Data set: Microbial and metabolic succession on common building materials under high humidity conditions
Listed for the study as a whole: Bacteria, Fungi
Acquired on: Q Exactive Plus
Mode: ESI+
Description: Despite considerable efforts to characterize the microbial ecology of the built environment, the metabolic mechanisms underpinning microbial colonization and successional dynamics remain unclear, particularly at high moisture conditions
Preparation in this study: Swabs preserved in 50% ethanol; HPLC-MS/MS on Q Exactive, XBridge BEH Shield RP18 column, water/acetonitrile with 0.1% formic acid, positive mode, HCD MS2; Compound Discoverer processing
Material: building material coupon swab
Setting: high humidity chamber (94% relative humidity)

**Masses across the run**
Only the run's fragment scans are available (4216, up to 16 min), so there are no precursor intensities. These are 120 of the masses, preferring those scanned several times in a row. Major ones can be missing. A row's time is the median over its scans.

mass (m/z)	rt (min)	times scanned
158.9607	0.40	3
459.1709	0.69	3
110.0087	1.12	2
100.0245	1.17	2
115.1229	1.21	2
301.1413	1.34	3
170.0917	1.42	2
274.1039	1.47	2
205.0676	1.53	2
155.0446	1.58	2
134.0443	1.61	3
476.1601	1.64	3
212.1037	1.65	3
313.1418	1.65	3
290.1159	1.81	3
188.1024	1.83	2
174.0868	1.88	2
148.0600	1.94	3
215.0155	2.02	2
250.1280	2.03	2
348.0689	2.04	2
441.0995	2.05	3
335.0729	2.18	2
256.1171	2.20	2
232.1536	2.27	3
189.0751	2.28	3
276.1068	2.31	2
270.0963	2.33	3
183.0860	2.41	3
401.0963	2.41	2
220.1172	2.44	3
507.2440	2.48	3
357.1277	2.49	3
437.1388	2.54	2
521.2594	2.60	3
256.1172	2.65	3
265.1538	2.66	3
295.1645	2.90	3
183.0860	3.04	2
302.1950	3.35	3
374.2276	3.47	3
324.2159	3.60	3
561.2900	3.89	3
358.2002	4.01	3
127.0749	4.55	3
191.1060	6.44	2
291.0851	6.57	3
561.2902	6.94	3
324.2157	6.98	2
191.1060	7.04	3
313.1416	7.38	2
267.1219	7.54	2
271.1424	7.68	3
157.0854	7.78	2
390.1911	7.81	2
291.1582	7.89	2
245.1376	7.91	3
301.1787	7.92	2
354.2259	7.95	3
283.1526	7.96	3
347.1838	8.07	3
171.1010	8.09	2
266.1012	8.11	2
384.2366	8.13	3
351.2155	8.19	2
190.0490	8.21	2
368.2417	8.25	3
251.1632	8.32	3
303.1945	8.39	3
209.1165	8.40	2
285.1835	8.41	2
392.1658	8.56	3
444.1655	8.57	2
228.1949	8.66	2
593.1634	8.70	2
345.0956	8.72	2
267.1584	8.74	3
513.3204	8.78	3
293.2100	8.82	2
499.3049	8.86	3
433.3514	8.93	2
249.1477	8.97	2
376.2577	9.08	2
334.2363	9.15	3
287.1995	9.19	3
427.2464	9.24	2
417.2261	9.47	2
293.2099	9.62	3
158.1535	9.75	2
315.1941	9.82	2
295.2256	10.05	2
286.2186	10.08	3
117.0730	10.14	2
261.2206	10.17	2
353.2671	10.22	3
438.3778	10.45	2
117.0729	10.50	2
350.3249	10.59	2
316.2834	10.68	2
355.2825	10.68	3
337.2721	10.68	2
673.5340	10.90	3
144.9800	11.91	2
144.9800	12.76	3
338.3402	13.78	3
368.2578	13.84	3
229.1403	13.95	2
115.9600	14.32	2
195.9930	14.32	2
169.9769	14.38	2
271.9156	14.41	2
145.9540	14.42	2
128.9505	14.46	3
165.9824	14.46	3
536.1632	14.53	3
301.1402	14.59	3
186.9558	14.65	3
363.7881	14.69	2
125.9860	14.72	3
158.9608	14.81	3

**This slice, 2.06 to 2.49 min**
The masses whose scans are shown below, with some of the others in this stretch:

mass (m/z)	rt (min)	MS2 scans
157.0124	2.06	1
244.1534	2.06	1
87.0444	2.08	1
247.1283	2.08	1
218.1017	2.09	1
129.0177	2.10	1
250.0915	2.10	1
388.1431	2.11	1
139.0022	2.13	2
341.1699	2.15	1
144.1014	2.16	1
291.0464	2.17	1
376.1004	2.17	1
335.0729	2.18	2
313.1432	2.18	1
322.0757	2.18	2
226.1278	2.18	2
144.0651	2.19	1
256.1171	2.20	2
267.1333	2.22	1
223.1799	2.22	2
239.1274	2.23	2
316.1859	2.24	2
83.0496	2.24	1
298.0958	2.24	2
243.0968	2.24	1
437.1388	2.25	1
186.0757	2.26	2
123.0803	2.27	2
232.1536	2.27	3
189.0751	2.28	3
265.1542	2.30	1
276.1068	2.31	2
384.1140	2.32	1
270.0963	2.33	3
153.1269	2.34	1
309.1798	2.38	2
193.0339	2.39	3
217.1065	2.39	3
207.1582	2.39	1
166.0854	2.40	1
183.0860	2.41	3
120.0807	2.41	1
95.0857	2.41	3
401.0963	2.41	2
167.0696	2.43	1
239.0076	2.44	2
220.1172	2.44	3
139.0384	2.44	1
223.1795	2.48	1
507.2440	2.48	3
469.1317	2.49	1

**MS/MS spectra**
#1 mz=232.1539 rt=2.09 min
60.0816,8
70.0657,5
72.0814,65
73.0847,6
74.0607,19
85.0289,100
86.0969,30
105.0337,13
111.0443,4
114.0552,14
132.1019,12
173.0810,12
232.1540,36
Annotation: Fragments are those of a acylcarnitine. Mass fits CAR 4:0, C11H21NO4, as [M+H]+. Branching and the place of the chain on the backbone are not determined.
Fragment ions:
60.0816: C3H10N+
70.0657: C4H8N+
72.0814: C4H10N+
74.0607: C3H8NO+
85.0289: C4H5O2+
86.0969: C5H12N+
105.0337: C7H5O+
111.0443: C6H7O2+
114.0552: C5H8NO2+
132.1019: C6H14NO2+
173.0810: C8H13O4+ loss of C3H9N
232.1540: C11H22NO4+ (precursor)

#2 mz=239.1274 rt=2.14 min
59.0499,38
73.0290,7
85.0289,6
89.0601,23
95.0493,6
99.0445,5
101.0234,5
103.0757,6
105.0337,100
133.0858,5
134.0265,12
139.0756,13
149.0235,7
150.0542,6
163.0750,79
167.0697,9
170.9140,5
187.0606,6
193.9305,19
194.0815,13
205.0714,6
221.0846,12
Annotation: Likely formula C13H18O4 ([M+H]+, ion C13H19O4+).
Possible structures for C13H18O4 [M+H]+ (probability):
2-[2-(2-methoxyethoxy)ethoxy]-1-phenylethanone, COCCOCCOCC(=O)c1ccccc1: 14%
1-(2-hydroxypropoxy)propan-2-yl benzoate, CC(O)COCC(C)OC(=O)c1ccccc1: 9%
something else: 77%
Fragment ions:
59.0499: C3H7O+
73.0290: C3H5O2+
85.0289: C4H5O2+
89.0601: C4H9O2+
95.0493: C6H7O+
99.0445: C5H7O2+
101.0234: C4H5O3+
103.0757: C5H11O2+
105.0337: C7H5O+
133.0858: C6H13O3+
139.0756: C8H11O2+
163.0750: C10H11O2+ loss of C3H8O2
167.0697: C9H11O3+ loss of C4H8O

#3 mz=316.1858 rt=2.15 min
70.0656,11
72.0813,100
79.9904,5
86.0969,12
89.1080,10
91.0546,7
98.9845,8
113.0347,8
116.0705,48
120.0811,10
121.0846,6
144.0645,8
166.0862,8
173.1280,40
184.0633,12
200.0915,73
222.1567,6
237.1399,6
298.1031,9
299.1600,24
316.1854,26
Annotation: Likely formula C14H25N3O5 ([M+H]+, ion C14H26N3O5+). Class: Carboxylic acids and derivatives.
Fragment ions:
70.0656: C4H8N+
72.0813: C4H10N+
86.0969: C5H12N+
89.1080: C4H13N2+
91.0546: C7H7+
113.0347: C4H5N2O2+
116.0705: C5H10NO2+
120.0811: C8H10N+
166.0862: C9H12NO2+
173.1280: C8H17N2O2+
184.0633: C11H8N2O+•
200.0915: C9H14NO4+
299.1600: C14H23N2O5+ loss of NH3
316.1854: C14H26N3O5+ (precursor)

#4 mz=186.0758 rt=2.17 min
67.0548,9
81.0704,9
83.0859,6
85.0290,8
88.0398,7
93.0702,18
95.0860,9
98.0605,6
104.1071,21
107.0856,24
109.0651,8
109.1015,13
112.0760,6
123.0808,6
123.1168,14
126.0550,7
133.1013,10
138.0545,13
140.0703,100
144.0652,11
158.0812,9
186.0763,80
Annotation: The ion is C8H12NO4+.
Fragment ions:
67.0548: C5H7+
81.0704: C6H9+
83.0859: C6H11+
85.0290: C4H5O2+
88.0398: C3H6NO2+ loss of C5H6O2
93.0702: C7H9+ loss of CH3NO4
95.0860: C7H11+ loss of CHNO4
98.0605: C5H8NO+ loss of C3H4O3
109.0651: C7H9O+ loss of CH3NO3
112.0760: C6H10NO+ loss of C2H2O3
126.0550: C6H8NO2+ loss of C2H4O2
138.0545: C7H8NO2+ loss of CH4O2
140.0703: C7H10NO2+ loss of CH2O2
144.0652: C6H10NO3+ loss of C2H2O
158.0812: C7H12NO3+ loss of CO
186.0763: C8H12NO4+ (precursor)

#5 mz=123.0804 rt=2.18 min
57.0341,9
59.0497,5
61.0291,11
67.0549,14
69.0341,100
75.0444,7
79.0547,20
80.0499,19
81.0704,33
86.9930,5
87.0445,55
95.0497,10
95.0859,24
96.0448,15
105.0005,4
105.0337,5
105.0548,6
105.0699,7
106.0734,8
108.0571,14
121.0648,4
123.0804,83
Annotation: Likely formula C8H10O ([M+H]+, ion C8H11O+).
Possible structures for C8H10O [M+H]+ (probability):
2,6-Xylenol, Cc1cccc(C)c1O: 22%
2,4-dimethylphenol, Cc1ccc(O)c(C)c1: 7%
2,3-dimethylphenol, Cc1cccc(O)c1C: 5%
1-Phenylethanol, CC(O)c1ccccc1: 5%
3,4-Xylenol, Cc1ccc(O)cc1C: 3%
something else: 58%
Fragment ions:
57.0341: C3H5O+ loss of C5H6
59.0497: C3H7O+ loss of C5H4
67.0549: C5H7+ loss of C3H4O
69.0341: C4H5O+ loss of C4H6
79.0547: C6H7+ loss of C2H4O
81.0704: C6H9+ loss of C2H2O
95.0497: C6H7O+ loss of C2H4
95.0859: C7H11+ loss of CO
105.0699: C8H9+ loss of H2O
108.0571: C7H8O+•
123.0804: C8H11O+ (precursor)

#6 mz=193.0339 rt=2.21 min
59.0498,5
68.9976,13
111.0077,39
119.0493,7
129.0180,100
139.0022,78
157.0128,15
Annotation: [M+H]+ of Citric acid (C6H8O7); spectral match. O=C(O)CC(O)(CC(=O)O)C(=O)O Regioisomers cannot be ruled out by MS2. Compound class: Organic acids and derivatives / Carboxylic acids and derivatives.
Fragment ions:
68.9976: C3HO2+
111.0077: C5H3O3+
129.0180: C5H5O4+ loss of CH2O2 + H2O
157.0128: C6H5O5+ loss of 2 H2O

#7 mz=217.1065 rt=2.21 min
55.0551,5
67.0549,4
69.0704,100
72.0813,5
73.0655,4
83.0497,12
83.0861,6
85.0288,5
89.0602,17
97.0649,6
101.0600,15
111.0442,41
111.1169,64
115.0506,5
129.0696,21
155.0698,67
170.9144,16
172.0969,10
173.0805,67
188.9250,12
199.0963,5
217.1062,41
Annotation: Likely formula C10H16O5 ([M+H]+, ion C10H17O5+).
Fragment ions:
55.0551: C4H7+
67.0549: C5H7+
69.0704: C5H9+
73.0655: C4H9O+
83.0497: C5H7O+
83.0861: C6H11+
85.0288: C4H5O2+
89.0602: C4H9O2+
97.0649: C6H9O+
101.0600: C5H9O2+
111.0442: C6H7O2+
111.1169: C8H15+
155.0698: C8H11O3+ loss of C2H6O2
173.0805: C8H13O4+ loss of C2H4O
199.0963: C10H15O4+ loss of H2O
217.1062: C10H17O5+ (precursor)

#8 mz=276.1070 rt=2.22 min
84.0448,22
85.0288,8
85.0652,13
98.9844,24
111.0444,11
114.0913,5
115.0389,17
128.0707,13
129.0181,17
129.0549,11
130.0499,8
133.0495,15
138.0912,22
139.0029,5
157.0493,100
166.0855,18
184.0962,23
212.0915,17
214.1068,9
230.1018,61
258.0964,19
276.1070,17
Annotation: The ion is C11H18NO7+. Class: Carboxylic acids and derivatives.
Fragment ions:
84.0448: C4H6NO+
85.0288: C4H5O2+
85.0652: C5H9O+
111.0444: C6H7O2+
114.0913: C6H12NO+
115.0389: C5H7O3+
128.0707: C6H10NO2+
129.0181: C5H5O4+
129.0549: C6H9O3+
130.0499: C5H8NO3+
133.0495: C5H9O4+
138.0912: C8H12NO+
157.0493: C7H9O4+
166.0855: C9H12NO2+
184.0962: C9H14NO3+ loss of C2H4O4
212.0915: C10H14NO4+ loss of CH2O2 + H2O
214.1068: C10H16NO4+ loss of CH2O3
230.1018: C10H16NO5+ loss of CH2O2
258.0964: C11H16NO6+ loss of H2O
276.1070: C11H18NO7+ (precursor)

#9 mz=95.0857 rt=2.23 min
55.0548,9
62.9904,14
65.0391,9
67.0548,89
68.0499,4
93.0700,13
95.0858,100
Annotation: The ion is C7H11+. May be an in-source fragment.
Fragment ions:
55.0548: C4H7+ loss of C3H4
65.0391: C5H5+ loss of C2H6
67.0548: C5H7+ loss of C2H4
95.0858: C7H11+ (precursor)

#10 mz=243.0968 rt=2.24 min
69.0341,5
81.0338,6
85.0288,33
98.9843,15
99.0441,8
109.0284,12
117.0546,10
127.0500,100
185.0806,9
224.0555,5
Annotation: C10H14N2O5, [M+H]+: Thymidine or an isomer (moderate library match). Cc1cn(C2CC(O)C(CO)O2)c(=O)[nH]c1=O. Class: Nucleosides, nucleotides, and analogues / Pyrimidine nucleosides.
Fragment ions:
69.0341: C4H5O+
81.0338: C5H5O+
99.0441: C5H7O2+
117.0546: C5H9O3+
127.0500: C5H7N2O2+

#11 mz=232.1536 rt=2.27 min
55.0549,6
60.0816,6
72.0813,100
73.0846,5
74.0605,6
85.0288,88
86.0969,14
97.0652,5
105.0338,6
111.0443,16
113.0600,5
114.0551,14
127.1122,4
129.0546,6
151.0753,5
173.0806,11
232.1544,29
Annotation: Fragments are those of a acylcarnitine. Mass fits CAR 4:0, C11H21NO4, as [M+H]+. The spectrum gives chain length, not branching or attachment site.
Fragment ions:
55.0549: C4H7+
60.0816: C3H10N+
72.0813: C4H10N+
74.0605: C3H8NO+
85.0288: C4H5O2+
86.0969: C5H12N+
97.0652: C6H9O+
105.0338: C7H5O+
111.0443: C6H7O2+
113.0600: C6H9O2+
114.0551: C5H8NO2+
127.1122: C8H15O+
129.0546: C6H9O3+
151.0753: C9H11O2+
173.0806: C8H13O4+ loss of C3H9N
232.1544: C11H22NO4+ (precursor)

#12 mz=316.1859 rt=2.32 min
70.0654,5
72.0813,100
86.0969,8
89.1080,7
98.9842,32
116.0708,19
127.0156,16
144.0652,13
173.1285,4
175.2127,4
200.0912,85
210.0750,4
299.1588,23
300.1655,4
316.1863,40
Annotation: Likely formula C14H25N3O5 ([M+H]+, ion C14H26N3O5+). Class: Carboxylic acids and derivatives.
Fragment ions:
70.0654: C4H8N+
72.0813: C4H10N+
86.0969: C5H12N+
89.1080: C4H13N2+
116.0708: C5H10NO2+
144.0652: C6H10NO3+
173.1285: C8H17N2O2+
200.0912: C9H14NO4+
316.1863: C14H26N3O5+ (precursor)

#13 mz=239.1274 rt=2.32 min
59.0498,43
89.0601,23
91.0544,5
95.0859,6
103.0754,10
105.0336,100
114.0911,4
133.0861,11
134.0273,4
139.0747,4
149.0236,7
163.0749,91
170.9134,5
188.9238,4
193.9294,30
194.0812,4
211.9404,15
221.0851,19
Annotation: Likely formula C13H18O4 ([M+H]+, ion C13H19O4+).
Possible structures for C13H18O4 [M+H]+ (probability):
2-[2-(2-methoxyethoxy)ethoxy]-1-phenylethanone, COCCOCCOCC(=O)c1ccccc1: 14%
1-(2-hydroxypropoxy)propan-2-yl benzoate, CC(O)COCC(C)OC(=O)c1ccccc1: 9%
something else: 77%
Fragment ions:
59.0498: C3H7O+
89.0601: C4H9O2+
91.0544: C7H7+
95.0859: C7H11+
103.0754: C5H11O2+
105.0336: C7H5O+
133.0861: C6H13O3+
139.0747: C8H11O2+
163.0749: C10H11O2+ loss of C3H8O2

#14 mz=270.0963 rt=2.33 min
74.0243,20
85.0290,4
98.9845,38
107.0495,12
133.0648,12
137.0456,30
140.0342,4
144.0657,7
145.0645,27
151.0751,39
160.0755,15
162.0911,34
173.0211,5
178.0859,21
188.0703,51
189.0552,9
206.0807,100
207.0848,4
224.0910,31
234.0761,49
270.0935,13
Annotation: Likely formula C12H15NO6 ([M+H]+, ion C12H16NO6+).
Possible structures for C12H15NO6 [M+H]+ (probability):
NC(CC(O)(Cc1ccc(O)cc1)C(=O)O)C(=O)O: 20%
something else: 80%
Fragment ions:
74.0243: C2H4NO2+
85.0290: C4H5O2+
107.0495: C7H7O+
133.0648: C9H9O+
140.0342: C6H6NO3+
144.0657: C6H10NO3+
145.0645: C10H9O+
151.0751: C9H11O2+
160.0755: C10H10NO+
162.0911: C10H12NO+
178.0859: C10H12NO2+ loss of C2H4O4
188.0703: C11H10NO2+
189.0552: C11H9O3+
206.0807: C11H12NO3+ loss of CH2O2 + H2O
224.0910: C11H14NO4+ loss of CH2O2
234.0761: C12H12NO4+ loss of 2 H2O

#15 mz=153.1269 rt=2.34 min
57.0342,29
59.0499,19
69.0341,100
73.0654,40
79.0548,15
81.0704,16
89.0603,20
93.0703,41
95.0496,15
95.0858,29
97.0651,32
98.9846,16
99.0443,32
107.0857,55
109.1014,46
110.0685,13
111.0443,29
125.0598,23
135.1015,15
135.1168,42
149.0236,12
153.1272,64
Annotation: The ion is C10H17O+.
Fragment ions:
57.0342: C3H5O+ loss of C7H12
59.0499: C3H7O+ loss of C7H10
69.0341: C4H5O+ loss of C6H12
73.0654: C4H9O+ loss of C6H8
79.0548: C6H7+ loss of C4H10O
81.0704: C6H9+ loss of C4H8O
93.0703: C7H9+ loss of C3H8O
95.0496: C6H7O+ loss of C4H10
95.0858: C7H11+ loss of C3H6O
97.0651: C6H9O+ loss of C4H8
107.0857: C8H11+ loss of C2H6O
109.1014: C8H13+ loss of C2H4O
135.1168: C10H15+ loss of H2O
153.1272: C10H17O+ (precursor)

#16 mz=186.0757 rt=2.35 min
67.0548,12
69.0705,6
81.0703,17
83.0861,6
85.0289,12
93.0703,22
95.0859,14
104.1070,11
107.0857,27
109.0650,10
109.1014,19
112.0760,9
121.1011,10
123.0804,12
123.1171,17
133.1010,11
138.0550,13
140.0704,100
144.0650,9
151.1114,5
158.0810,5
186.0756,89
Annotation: The ion is C8H12NO4+.
Fragment ions:
67.0548: C5H7+
69.0705: C5H9+
81.0703: C6H9+
83.0861: C6H11+
85.0289: C4H5O2+
93.0703: C7H9+ loss of CH3NO4
95.0859: C7H11+ loss of CHNO4
109.0650: C7H9O+ loss of CH3NO3
112.0760: C6H10NO+ loss of C2H2O3
138.0550: C7H8NO2+ loss of CH4O2
140.0704: C7H10NO2+ loss of CH2O2
144.0650: C6H10NO3+ loss of C2H2O
158.0810: C7H12NO3+ loss of CO
186.0756: C8H12NO4+ (precursor)

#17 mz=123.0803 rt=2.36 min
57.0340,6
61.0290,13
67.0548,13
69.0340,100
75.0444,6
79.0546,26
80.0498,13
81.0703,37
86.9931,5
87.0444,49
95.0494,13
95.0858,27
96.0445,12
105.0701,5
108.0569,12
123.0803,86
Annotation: Likely formula C8H10O ([M+H]+, ion C8H11O+).
Possible structures for C8H10O [M+H]+ (probability):
2,6-Xylenol, Cc1cccc(C)c1O: 22%
2,4-dimethylphenol, Cc1ccc(O)c(C)c1: 7%
2,3-dimethylphenol, Cc1cccc(O)c1C: 5%
1-Phenylethanol, CC(O)c1ccccc1: 5%
3,4-Xylenol, Cc1ccc(O)cc1C: 3%
something else: 58%
Fragment ions:
57.0340: C3H5O+ loss of C5H6
67.0548: C5H7+ loss of C3H4O
69.0340: C4H5O+ loss of C4H6
79.0546: C6H7+ loss of C2H4O
81.0703: C6H9+ loss of C2H2O
95.0494: C6H7O+ loss of C2H4
95.0858: C7H11+ loss of CO
105.0701: C8H9+ loss of H2O
108.0569: C7H8O+•
123.0803: C8H11O+ (precursor)

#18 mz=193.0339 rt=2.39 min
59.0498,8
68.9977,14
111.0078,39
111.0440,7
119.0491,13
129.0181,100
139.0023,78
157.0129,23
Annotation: Likely formula C6H8O7 ([M+H]+, ion C6H9O7+).
Possible structures for C6H8O7 [M+H]+ (probability):
Citric acid, O=C(O)CC(O)(CC(=O)O)C(=O)O: 48%
2-(dioxiran-3-ylmethyl)-2-hydroxybutanedioic acid, O=C(O)CC(O)(CC1OO1)C(=O)O: 6%
2-[(3R)-3,5,5-trihydroxy-2-oxooxolan-3-yl]acetic acid, O=C(O)CC1(O)CC(O)(O)OC1=O: 3%
something else: 43%
Fragment ions:
59.0498: C3H7O+
68.9977: C3HO2+
111.0078: C5H3O3+
129.0181: C5H5O4+ loss of CH2O2 + H2O
157.0129: C6H5O5+ loss of 2 H2O

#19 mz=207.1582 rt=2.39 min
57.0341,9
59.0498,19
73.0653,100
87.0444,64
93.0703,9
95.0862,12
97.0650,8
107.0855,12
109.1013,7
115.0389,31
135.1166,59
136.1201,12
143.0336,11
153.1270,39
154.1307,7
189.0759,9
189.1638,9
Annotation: Likely formula C10H22O4 ([M+H]+, ion C10H23O4+). Class: Organooxygen compounds.
Fragment ions:
57.0341: C3H5O+
59.0498: C3H7O+
73.0653: C4H9O+
87.0444: C4H7O2+
93.0703: C7H9+
95.0862: C7H11+
97.0650: C6H9O+
107.0855: C8H11+
109.1013: C8H13+
135.1166: C10H15+
153.1270: C10H17O+ loss of 3 H2O

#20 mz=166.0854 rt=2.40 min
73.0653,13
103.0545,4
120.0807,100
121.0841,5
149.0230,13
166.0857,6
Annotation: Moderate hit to Phenylalanine, NC(Cc1ccccc1)C(=O)O; C9H11NO2 as [M+H]+. The formula is firmer than the structure. Compound class: Carboxylic acids and derivatives.
Fragment ions:
103.0545: C8H7+ loss of CH5NO2
120.0807: C8H10N+ loss of CH2O2
166.0857: C9H12NO2+ (precursor)

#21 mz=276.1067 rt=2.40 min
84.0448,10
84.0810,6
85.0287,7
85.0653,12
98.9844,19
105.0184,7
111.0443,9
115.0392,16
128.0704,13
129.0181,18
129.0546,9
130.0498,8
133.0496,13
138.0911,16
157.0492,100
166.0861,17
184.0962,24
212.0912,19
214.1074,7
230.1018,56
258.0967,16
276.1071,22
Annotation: The ion is C11H18NO7+. Class: Carboxylic acids and derivatives.
Fragment ions:
84.0448: C4H6NO+
84.0810: C5H10N+
85.0287: C4H5O2+
85.0653: C5H9O+
105.0184: C3H5O4+
111.0443: C6H7O2+
115.0392: C5H7O3+
128.0704: C6H10NO2+
129.0181: C5H5O4+
129.0546: C6H9O3+
130.0498: C5H8NO3+
133.0496: C5H9O4+
138.0911: C8H12NO+
157.0492: C7H9O4+
166.0861: C9H12NO2+
184.0962: C9H14NO3+ loss of C2H4O4
212.0912: C10H14NO4+ loss of CH2O2 + H2O
214.1074: C10H16NO4+ loss of CH2O3
230.1018: C10H16NO5+ loss of CH2O2
258.0967: C11H16NO6+ loss of H2O
276.1071: C11H18NO7+ (precursor)

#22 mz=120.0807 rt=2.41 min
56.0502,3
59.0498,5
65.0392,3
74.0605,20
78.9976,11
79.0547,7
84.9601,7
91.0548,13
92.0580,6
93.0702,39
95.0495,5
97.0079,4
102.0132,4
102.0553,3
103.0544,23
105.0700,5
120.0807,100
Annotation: The ion is C8H10N+. May be an in-source fragment.
Fragment ions:
56.0502: C3H6N+ loss of C5H4
65.0392: C5H5+ loss of C3H5N
79.0547: C6H7+ loss of C2H3N
91.0548: C7H7+ loss of CH3N
93.0702: C7H9+ loss of HCN
103.0544: C8H7+ loss of NH3
120.0807: C8H10N+ (precursor)

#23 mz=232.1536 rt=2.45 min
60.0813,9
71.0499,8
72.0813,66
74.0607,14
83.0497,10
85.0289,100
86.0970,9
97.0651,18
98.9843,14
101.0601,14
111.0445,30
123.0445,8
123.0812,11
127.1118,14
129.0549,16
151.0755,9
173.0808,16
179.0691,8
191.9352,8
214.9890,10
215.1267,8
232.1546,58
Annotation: Fragments are those of a acylcarnitine. Mass fits CAR 4:0, C11H21NO4, as [M+H]+. The spectrum gives chain length, not branching or attachment site.
Fragment ions:
60.0813: C3H10N+
71.0499: C4H7O+
72.0813: C4H10N+
74.0607: C3H8NO+
83.0497: C5H7O+
85.0289: C4H5O2+
86.0970: C5H12N+
97.0651: C6H9O+
101.0601: C5H9O2+
111.0445: C6H7O2+
123.0445: C7H7O2+
123.0812: C8H11O+
127.1118: C8H15O+
129.0549: C6H9O3+
151.0755: C9H11O2+
173.0808: C8H13O4+ loss of C3H9N
232.1546: C11H22NO4+ (precursor)

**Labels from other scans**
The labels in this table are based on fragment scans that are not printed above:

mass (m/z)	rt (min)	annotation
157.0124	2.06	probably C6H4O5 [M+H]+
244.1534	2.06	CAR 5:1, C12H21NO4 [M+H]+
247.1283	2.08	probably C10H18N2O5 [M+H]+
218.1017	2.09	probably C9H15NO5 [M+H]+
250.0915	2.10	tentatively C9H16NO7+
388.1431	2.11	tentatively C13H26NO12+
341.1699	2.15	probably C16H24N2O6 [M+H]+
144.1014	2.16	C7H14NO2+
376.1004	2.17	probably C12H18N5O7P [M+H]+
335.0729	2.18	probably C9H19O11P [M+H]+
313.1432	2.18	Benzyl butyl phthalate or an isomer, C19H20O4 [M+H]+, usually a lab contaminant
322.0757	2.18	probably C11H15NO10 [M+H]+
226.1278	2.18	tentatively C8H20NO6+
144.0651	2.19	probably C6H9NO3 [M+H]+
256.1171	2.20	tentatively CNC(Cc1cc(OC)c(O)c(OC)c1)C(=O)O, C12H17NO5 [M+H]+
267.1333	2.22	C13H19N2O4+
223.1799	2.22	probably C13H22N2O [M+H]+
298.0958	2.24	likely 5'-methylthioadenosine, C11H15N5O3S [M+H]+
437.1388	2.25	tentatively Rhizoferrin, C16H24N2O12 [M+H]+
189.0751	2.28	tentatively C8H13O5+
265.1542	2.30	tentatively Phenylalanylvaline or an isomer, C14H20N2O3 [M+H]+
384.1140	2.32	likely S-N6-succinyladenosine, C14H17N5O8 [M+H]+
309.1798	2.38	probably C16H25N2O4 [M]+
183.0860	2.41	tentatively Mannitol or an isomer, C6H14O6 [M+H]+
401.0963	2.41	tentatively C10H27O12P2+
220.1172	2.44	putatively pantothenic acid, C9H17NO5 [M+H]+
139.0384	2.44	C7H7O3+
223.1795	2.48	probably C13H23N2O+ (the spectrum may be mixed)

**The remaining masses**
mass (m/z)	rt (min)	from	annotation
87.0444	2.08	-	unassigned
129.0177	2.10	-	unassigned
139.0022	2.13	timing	probably [M+H-H2O]+ of the molecule that gives 157.0124 (C6H4O5)
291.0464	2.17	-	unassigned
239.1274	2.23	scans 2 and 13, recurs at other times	probably C13H18O4 [M+H]+ (perhaps background, or a peak's tail)
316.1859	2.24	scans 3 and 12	probably C14H25N3O5 [M+H]+
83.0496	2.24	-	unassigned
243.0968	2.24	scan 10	tentatively Thymidine or an isomer, C10H14N2O5 [M+H]+
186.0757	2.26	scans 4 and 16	C8H12NO4+
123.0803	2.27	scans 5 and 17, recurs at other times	probably C8H10O [M+H]+ (perhaps background, or a peak's tail)
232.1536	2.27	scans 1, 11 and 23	CAR 4:0, C11H21NO4 [M+H]+
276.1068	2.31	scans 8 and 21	C11H18NO7+
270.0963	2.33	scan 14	probably C12H15NO6 [M+H]+
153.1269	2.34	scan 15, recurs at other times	C10H17O+ (perhaps background, or a peak's tail)
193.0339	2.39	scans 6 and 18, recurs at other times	putatively Citric acid, C6H8O7 [M+H]+ (perhaps background, or a peak's tail)
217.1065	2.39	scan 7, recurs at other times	probably C10H16O5 [M+H]+ (perhaps background, or a peak's tail)
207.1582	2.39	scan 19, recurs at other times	probably C10H22O4 [M+H]+ (perhaps background, or a peak's tail)
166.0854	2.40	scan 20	tentatively Phenylalanine or an isomer, C9H11NO2 [M+H]+
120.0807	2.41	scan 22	C8H10N+
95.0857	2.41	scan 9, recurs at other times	C7H11+ (perhaps background, or a peak's tail)
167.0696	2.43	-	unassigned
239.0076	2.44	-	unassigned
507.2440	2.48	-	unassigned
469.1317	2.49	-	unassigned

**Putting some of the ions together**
- At 2.06 min, 2 masses probably come from one molecule, C6H4O5: 157.0124 [M+H]+ and 139.0022 [M+H-H2O]+.